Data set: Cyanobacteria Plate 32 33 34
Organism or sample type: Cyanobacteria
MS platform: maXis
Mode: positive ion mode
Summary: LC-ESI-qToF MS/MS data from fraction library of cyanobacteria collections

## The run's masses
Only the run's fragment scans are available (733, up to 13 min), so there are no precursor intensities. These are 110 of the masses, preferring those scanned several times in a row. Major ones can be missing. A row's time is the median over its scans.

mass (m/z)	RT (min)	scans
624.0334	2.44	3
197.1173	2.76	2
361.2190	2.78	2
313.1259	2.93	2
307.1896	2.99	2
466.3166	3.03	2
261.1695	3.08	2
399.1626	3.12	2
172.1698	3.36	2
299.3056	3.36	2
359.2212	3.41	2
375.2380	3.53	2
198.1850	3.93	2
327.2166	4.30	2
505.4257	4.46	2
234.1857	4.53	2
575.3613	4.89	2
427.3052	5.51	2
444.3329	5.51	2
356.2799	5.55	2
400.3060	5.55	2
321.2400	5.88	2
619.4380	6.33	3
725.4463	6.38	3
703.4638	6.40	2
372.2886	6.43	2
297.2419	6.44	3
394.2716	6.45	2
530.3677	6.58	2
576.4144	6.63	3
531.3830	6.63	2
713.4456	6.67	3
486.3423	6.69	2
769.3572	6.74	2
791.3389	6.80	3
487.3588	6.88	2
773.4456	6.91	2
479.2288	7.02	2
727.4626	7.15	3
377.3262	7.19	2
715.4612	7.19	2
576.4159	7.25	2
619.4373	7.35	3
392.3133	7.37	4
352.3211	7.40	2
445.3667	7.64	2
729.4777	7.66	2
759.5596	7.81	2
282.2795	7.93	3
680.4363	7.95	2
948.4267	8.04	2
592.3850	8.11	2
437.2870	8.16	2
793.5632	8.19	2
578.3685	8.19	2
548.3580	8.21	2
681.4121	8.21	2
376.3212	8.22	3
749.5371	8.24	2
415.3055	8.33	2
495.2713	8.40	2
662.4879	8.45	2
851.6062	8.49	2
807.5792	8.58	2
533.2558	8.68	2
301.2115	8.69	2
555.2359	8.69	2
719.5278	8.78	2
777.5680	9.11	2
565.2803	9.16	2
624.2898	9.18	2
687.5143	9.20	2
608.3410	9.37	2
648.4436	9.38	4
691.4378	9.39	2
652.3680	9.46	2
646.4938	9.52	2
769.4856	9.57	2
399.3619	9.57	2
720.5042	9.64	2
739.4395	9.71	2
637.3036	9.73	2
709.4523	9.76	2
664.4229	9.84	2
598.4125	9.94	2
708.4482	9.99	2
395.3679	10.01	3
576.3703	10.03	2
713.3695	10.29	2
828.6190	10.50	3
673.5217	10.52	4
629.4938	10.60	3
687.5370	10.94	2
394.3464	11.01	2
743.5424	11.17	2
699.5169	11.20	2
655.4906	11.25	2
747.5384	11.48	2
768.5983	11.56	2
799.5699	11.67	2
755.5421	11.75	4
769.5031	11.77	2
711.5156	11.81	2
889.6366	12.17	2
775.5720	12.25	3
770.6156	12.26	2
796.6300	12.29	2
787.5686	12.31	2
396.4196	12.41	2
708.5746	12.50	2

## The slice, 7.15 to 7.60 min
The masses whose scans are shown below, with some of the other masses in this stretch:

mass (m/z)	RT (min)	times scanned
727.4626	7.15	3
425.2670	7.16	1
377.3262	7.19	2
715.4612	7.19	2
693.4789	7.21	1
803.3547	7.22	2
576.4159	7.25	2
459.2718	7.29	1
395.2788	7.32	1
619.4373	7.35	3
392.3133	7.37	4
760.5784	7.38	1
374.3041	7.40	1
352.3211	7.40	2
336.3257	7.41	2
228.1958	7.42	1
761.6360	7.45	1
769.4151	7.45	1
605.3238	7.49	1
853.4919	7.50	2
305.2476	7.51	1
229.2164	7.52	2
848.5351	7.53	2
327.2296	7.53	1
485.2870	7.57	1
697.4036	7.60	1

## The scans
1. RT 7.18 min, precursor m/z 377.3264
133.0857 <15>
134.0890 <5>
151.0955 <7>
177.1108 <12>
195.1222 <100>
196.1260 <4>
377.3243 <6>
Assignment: [M+H]+ of C21H44O5; a weak lead is 2-[2-[2-(2-tridecoxyethoxy)ethoxy]ethoxy]ethanol, CCCCCCCCCCCCCOCCOCCOCCOCCO or something close to it. Confidence 0.57. Class: Organooxygen compounds.
Peak assignments: 151.0955 = C6H15O4+; 195.1222 = C8H19O5+; 377.3243 = precursor

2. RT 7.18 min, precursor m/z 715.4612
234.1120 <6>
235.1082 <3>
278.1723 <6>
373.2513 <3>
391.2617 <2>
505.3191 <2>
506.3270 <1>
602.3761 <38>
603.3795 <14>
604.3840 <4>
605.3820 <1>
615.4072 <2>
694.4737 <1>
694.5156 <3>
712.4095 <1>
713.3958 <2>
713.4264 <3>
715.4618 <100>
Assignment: Likely formula C37H64N4O8 ([M+Na]+, ion C37H64N4NaO8+). Confidence 0.81. Class: Peptidomimetics.
Candidates for C37H64N4O8 [M+Na]+, with the chance of each: Veraguamide I, (rel)-, CCCCCC1OC(=O)C(C(C)C)N(C)C(=O)C2CCCN2C(=O)C(C(C)CC)OC(=O)C(C(C)C)N(C)C(=O)C(C(C)C)N=C(O)C1C 48%; CCCCCCC1OC(=O)C(C(C)C)N(C)C(=O)C2CCCN2C(=O)C(C(C)C)OC(=O)C(C(C)C)N(C)C(=O)C(C(C)C)NC(=O)C1C (in silico) 4%; not listed 48%
Peak assignments: 234.1120 = C13H16NO3+; 715.4618 = precursor

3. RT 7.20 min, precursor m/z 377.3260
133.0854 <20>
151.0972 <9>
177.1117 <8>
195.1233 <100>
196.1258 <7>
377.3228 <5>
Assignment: [M+H]+ of C21H44O5; a weak lead is 2-[2-[2-(2-tridecoxyethoxy)ethoxy]ethoxy]ethanol, CCCCCCCCCCCCCOCCOCCOCCOCCO or something close to it. Confidence 0.57. Class: Organooxygen compounds.
Peak assignments: 151.0972 = C6H15O4+; 195.1233 = C8H19O5+; 377.3228 = precursor

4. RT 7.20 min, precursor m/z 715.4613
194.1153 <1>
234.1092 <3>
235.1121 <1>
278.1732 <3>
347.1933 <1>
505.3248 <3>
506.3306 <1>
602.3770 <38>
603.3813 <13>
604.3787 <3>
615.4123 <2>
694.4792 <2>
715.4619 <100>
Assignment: Likely formula C37H64N4O8 ([M+Na]+, ion C37H64N4NaO8+). Confidence 0.81. Class: Peptidomimetics.
Candidates for C37H64N4O8 [M+Na]+, with the chance of each: Veraguamide I, (rel)-, CCCCCC1OC(=O)C(C(C)C)N(C)C(=O)C2CCCN2C(=O)C(C(C)CC)OC(=O)C(C(C)C)N(C)C(=O)C(C(C)C)N=C(O)C1C 48%; CCCCCCC1OC(=O)C(C(C)C)N(C)C(=O)C2CCCN2C(=O)C(C(C)C)OC(=O)C(C(C)C)N(C)C(=O)C(C(C)C)NC(=O)C1C (in silico) 4%; not listed 48%

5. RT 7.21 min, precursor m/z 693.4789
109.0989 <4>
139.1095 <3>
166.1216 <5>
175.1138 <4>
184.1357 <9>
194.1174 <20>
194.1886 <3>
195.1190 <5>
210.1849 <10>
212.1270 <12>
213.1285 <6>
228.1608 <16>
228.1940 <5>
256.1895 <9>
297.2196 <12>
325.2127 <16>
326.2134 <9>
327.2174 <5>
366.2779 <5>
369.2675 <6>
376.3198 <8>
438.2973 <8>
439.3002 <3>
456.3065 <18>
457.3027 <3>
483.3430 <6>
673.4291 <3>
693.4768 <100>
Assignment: Comes out with scan 2, and the two masses fit one molecule, C37H64N4O8, as [M+Na]+ there and [M+H]+ here. [M+H]+ of C37H64N4O8; probably Veraguamide I, (rel)-, CCCCCC1OC(=O)C(C(C)C)N(C)C(=O)C2CCCN2C(=O)C(C(C)CC)OC(=O)C(C(C)C)N(C)C(=O)C(C(C)C)N=C(O)C1C or a near isomer. Confidence 0.72. Class: Peptidomimetics.
Peak assignments: 166.1216 = C10H16NO+; 194.1174 = C11H16NO2+; 210.1849 = C13H24NO+; 212.1270 = C11H18NO3+; 213.1285 = C15H17O+; 228.1608 = C12H22NO3+; 325.2127 = C17H29N2O4+; 326.2134 = C21H28NO2+; 366.2779 = C25H36NO+; 369.2675 = C24H35NO2+•; 376.3198 = C24H42NO2+; 438.2973 = C23H40N3O5+; 456.3065 = C23H42N3O6+; 483.3430 = C26H47N2O6+; 693.4768 = precursor

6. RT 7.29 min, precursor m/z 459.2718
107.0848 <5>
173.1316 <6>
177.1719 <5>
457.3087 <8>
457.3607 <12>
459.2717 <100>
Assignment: The ion is C25H40NaO6+. Another ion of the same compound would help confirm this.

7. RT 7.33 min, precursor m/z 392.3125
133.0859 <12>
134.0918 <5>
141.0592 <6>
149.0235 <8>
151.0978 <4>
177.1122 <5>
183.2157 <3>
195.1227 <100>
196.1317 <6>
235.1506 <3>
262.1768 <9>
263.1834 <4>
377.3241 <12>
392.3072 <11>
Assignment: Ranked ion formulas (unconfirmed): C19H42N3O5+ 0.54. If C19H42N3O5+: assigned ions: 262.1768 C11H24N3O4+, 196.1317 C11H18NO2+, 195.1227 C8H19O5+, 149.0235 C8H5O3+.

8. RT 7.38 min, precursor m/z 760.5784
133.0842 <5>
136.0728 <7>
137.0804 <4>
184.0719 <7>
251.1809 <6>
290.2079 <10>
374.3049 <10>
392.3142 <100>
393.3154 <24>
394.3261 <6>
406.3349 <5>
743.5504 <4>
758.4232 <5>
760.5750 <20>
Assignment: Tentative composition C38H82NO13+. A better scan would help confirm this. Confidence 0.80.
Peak assignments: 137.0804 = C5H13O4+; 251.1809 = C19H23+; 374.3049 = C24H40NO2+; 392.3142 = C24H42NO3+; 743.5504 = C38H79O13+ (loss of NH3); 760.5750 = precursor

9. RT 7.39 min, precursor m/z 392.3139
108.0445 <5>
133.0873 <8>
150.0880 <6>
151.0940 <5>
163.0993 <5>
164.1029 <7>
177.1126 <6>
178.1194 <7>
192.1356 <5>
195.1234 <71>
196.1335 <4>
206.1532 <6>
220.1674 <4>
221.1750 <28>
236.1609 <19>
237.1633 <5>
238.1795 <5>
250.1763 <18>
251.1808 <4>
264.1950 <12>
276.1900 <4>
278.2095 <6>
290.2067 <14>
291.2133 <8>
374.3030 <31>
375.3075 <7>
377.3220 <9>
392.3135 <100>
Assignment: Tentative composition C24H42NO3+. A better scan would help confirm this. Some main peaks are unassigned, so the spectrum may be mixed.

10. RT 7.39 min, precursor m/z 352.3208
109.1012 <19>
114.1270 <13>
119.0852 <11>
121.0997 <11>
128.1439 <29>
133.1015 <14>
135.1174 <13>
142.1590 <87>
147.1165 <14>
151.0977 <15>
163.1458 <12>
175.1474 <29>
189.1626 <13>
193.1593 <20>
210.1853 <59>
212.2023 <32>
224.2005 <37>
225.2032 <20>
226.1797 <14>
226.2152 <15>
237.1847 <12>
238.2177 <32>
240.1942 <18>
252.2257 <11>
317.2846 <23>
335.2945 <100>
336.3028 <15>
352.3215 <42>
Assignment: Likely formula C22H41NO2 ([M+H]+, ion C22H42NO2+). Confidence 0.74.
Peak assignments: 109.1012 = C8H13+; 114.1270 = C7H16N+; 119.0852 = C9H11+; 128.1439 = C8H18N+; 133.1015 = C10H13+; 135.1174 = C10H15+; 142.1590 = C9H20N+; 147.1165 = C11H15+; 175.1474 = C13H19+; 189.1626 = C14H21+; 193.1593 = C13H21O+; 210.1853 = C13H24NO+; 224.2005 = C14H26NO+; 226.1797 = C13H24NO2+; 226.2152 = C14H28NO+; 237.1847 = C15H25O2+; 238.2177 = C15H28NO+; 240.1942 = C14H26NO2+; 317.2846 = C22H37O+ (loss of H2O + NH3); 335.2945 = C22H39O2+ (loss of NH3); 352.3215 = precursor

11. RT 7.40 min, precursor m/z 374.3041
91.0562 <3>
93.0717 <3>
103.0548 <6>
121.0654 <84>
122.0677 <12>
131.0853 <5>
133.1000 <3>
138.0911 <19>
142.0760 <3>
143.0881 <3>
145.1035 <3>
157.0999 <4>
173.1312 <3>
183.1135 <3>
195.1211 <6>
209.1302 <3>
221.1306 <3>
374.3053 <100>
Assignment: Comes out with scan 10, and the two masses fit one molecule, C22H41NO2, as [M+H]+ there and [M+Na]+ here. From this scan alone: Likely formula C24H39NO2 ([M+H]+, ion C24H40NO2+). Confidence 0.84.
Peak assignments: 103.0548 = C8H7+; 121.0654 = C8H9O+; 131.0853 = C10H11+; 138.0911 = C8H12NO+; 374.3053 = precursor

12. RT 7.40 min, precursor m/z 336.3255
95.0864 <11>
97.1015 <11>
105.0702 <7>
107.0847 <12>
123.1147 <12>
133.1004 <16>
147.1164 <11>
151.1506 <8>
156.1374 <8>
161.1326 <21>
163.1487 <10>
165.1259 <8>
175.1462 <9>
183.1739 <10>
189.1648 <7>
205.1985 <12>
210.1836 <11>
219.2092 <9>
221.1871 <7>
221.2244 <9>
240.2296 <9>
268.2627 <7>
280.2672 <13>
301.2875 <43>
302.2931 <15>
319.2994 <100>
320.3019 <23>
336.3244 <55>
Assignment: Tentative composition C22H42NO+. Confidence 0.57.
Peak assignments: 95.0864 = C7H11+; 97.1015 = C7H13+; 105.0702 = C8H9+; 107.0847 = C8H11+; 133.1004 = C10H13+; 147.1164 = C11H15+; 156.1374 = C9H18NO+; 161.1326 = C12H17+; 163.1487 = C12H19+; 183.1739 = C12H23O+; 219.2092 = C16H27+; 268.2627 = C17H34NO+ (loss of C5H8); 301.2875 = C22H37+ (loss of H2O + NH3); 319.2994 = C22H39O+ (loss of NH3); 336.3244 = precursor

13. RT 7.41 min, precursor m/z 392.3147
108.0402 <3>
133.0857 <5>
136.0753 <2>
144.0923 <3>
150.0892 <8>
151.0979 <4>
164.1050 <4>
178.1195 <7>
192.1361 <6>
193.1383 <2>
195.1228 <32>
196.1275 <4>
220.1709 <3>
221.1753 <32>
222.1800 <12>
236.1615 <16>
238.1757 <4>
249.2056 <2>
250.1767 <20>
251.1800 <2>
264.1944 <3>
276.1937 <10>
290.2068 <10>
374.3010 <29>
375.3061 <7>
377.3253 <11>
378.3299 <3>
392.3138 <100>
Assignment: Tentative composition C24H42NO3+. A better scan would help confirm this.

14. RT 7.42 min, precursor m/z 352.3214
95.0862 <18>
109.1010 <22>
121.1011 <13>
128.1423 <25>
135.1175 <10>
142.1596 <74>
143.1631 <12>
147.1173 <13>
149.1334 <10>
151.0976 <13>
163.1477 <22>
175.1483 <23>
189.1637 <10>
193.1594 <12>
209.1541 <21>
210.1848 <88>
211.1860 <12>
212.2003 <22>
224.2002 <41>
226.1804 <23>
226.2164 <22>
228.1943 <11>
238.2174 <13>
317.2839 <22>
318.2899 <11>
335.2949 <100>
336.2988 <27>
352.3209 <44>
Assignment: Likely formula C22H41NO2 ([M+H]+, ion C22H42NO2+). Confidence 0.75.
Peak assignments: 95.0862 = C7H11+; 109.1010 = C8H13+; 121.1011 = C9H13+; 128.1423 = C8H18N+; 135.1175 = C10H15+; 142.1596 = C9H20N+; 147.1173 = C11H15+; 149.1334 = C11H17+; 163.1477 = C12H19+; 175.1483 = C13H19+; 189.1637 = C14H21+; 193.1594 = C13H21O+; 209.1541 = C13H21O2+; 210.1848 = C13H24NO+; 212.2003 = C13H26NO+; 224.2002 = C14H26NO+; 226.1804 = C13H24NO2+; 226.2164 = C14H28NO+; 228.1943 = C13H26NO2+; 238.2174 = C15H28NO+; 317.2839 = C22H37O+ (loss of H2O + NH3); 318.2899 = C22H38O+•; 335.2949 = C22H39O2+ (loss of NH3); 352.3209 = precursor

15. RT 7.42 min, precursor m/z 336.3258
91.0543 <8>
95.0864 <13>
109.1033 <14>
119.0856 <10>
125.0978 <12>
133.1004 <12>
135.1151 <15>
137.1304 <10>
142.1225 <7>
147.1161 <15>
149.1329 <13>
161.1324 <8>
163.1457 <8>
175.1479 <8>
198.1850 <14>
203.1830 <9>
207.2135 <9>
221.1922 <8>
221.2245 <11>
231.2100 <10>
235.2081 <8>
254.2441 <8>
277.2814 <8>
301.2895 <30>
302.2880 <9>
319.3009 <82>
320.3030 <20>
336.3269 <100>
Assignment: Tentative composition C22H42NO+. Confidence 0.82.
Peak assignments: 91.0543 = C7H7+; 95.0864 = C7H11+; 119.0856 = C9H11+; 133.1004 = C10H13+; 142.1225 = C8H16NO+; 147.1161 = C11H15+; 149.1329 = C11H17+; 161.1324 = C12H17+; 175.1479 = C13H19+; 198.1850 = C12H24NO+; 301.2895 = C22H37+ (loss of H2O + NH3); 319.3009 = C22H39O+ (loss of NH3); 336.3269 = precursor

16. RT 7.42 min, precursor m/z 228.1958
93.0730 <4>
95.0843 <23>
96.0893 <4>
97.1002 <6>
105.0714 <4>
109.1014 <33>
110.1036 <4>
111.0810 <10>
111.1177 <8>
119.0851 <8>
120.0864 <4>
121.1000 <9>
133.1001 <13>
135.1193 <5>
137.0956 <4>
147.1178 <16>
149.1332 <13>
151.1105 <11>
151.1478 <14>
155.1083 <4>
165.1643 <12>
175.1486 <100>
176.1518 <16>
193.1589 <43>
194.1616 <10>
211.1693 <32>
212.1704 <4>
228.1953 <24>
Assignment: The ion is C13H26NO2+. Confidence 1.00. Class: Fatty Acyls.
Peak assignments: 97.1002 = C7H13+; 109.1014 = C8H13+; 111.0810 = C7H11O+; 111.1177 = C8H15+; 119.0851 = C9H11+; 133.1001 = C10H13+; 147.1178 = C11H15+; 149.1332 = C11H17+; 151.1478 = C11H19+ (loss of C2H7NO2); 165.1643 = C12H21+ (loss of CH5NO2); 175.1486 = C13H19+ (loss of 2 H2O + NH3); 193.1589 = C13H21O+ (loss of H2O + NH3); 211.1693 = C13H23O2+ (loss of NH3); 228.1953 = precursor

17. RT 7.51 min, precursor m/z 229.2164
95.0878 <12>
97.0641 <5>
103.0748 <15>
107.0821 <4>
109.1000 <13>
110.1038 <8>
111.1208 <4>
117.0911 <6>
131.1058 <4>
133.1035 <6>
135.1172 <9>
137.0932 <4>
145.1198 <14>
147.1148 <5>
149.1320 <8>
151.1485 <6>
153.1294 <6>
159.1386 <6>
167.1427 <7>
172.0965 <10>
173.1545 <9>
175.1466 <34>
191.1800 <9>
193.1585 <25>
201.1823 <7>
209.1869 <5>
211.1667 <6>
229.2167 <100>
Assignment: The ion is C14H29O2+. A better scan would help confirm this.

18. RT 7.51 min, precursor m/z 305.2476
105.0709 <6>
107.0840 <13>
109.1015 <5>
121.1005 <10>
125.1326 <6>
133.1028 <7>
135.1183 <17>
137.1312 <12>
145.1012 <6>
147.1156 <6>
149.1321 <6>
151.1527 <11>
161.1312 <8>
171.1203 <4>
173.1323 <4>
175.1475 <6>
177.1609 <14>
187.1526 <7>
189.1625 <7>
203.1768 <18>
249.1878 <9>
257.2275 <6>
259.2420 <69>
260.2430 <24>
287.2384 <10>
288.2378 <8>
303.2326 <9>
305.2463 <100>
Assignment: The ion is C20H33O2+. A better scan would help confirm this.

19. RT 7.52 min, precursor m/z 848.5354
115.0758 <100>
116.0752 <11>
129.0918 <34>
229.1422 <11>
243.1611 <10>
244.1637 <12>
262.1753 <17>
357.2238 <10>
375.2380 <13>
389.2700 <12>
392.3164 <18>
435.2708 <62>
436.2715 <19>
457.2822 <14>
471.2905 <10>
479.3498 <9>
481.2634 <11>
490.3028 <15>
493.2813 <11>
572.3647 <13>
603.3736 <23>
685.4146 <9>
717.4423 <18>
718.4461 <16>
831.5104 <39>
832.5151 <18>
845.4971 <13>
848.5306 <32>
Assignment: Tentative composition C43H78NO15+. Confidence 0.57.
Peak assignments: 115.0758 = C6H11O2+; 129.0918 = C7H13O2+; 229.1422 = C12H21O4+; 243.1611 = C16H21NO+•; 375.2380 = C19H35O7+; 389.2700 = C24H37O4+; 392.3164 = C24H42NO3+; 481.2634 = C22H41O11+; 490.3028 = C24H44NO9+; 572.3647 = C26H54NO12+; 603.3736 = C31H55O11+; 685.4146 = C36H61O12+; 717.4423 = C37H65O13+; 718.4461 = C37H66O13+•; 831.5104 = C43H75O15+ (loss of NH3); 848.5306 = precursor

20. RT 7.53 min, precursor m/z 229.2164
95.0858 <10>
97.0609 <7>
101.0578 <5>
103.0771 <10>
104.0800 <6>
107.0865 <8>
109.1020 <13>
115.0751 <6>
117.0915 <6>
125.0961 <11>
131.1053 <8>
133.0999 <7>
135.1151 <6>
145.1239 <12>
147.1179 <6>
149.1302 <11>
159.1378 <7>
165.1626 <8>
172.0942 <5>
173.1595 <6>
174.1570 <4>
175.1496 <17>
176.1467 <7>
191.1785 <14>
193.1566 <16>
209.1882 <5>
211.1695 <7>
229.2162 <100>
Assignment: The ion is C14H29O2+. A better scan would help confirm this.

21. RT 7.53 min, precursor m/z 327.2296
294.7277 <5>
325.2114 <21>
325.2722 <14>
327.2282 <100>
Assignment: Tentative composition C20H32NaO2+. A better scan would help confirm this.

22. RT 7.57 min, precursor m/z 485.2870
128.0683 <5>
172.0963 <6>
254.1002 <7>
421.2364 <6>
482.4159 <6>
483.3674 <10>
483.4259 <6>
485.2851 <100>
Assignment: The ion is C27H42NaO6+. Another ion of the same compound would help confirm this.

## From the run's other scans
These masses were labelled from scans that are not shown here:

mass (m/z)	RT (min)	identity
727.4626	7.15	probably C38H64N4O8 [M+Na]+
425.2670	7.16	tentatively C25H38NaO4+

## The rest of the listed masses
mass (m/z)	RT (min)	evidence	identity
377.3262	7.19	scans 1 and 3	tentatively 2-[2-[2-(2-tridecoxyethoxy)ethoxy]ethoxy]ethanol or an isomer, C21H44O5 [M+H]+, usually a lab contaminant
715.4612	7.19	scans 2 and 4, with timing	probably [M+Na]+ of the molecule that gives 693.4789 (likely Veraguamide I, (rel)- or an isomer)
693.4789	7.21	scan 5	likely Veraguamide I, (rel)- or an isomer, C37H64N4O8 [M+H]+
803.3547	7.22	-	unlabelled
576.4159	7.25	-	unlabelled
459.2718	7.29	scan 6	probably C25H40NaO6+
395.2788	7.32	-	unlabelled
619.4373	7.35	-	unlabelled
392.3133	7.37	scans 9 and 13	tentatively C24H42NO3+ (the spectrum may be mixed)
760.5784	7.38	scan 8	tentatively C38H82NO13+
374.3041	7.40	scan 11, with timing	probably C24H39NO2 [M+H]+, though it may just be [M+Na]+ of the molecule that gives 352.3211 (C22H41NO2)
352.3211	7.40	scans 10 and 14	probably C22H41NO2 [M+H]+
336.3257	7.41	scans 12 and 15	tentatively C22H42NO+
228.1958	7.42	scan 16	C13H26NO2+
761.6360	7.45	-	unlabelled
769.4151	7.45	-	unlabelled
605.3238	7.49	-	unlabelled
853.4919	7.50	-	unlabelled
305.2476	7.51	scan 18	probably C20H33O2+
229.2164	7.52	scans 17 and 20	probably C14H29O2+
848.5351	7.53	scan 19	tentatively C43H78NO15+
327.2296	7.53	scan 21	tentatively C20H32NaO2+
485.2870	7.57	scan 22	probably C27H42NaO6+
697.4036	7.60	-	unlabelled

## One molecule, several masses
- At 7.21 min, 2 masses probably come from one molecule, likely Veraguamide I, (rel)- or an isomer (C37H64N4O8): 693.4789 [M+H]+ and 715.4612 [M+Na]+.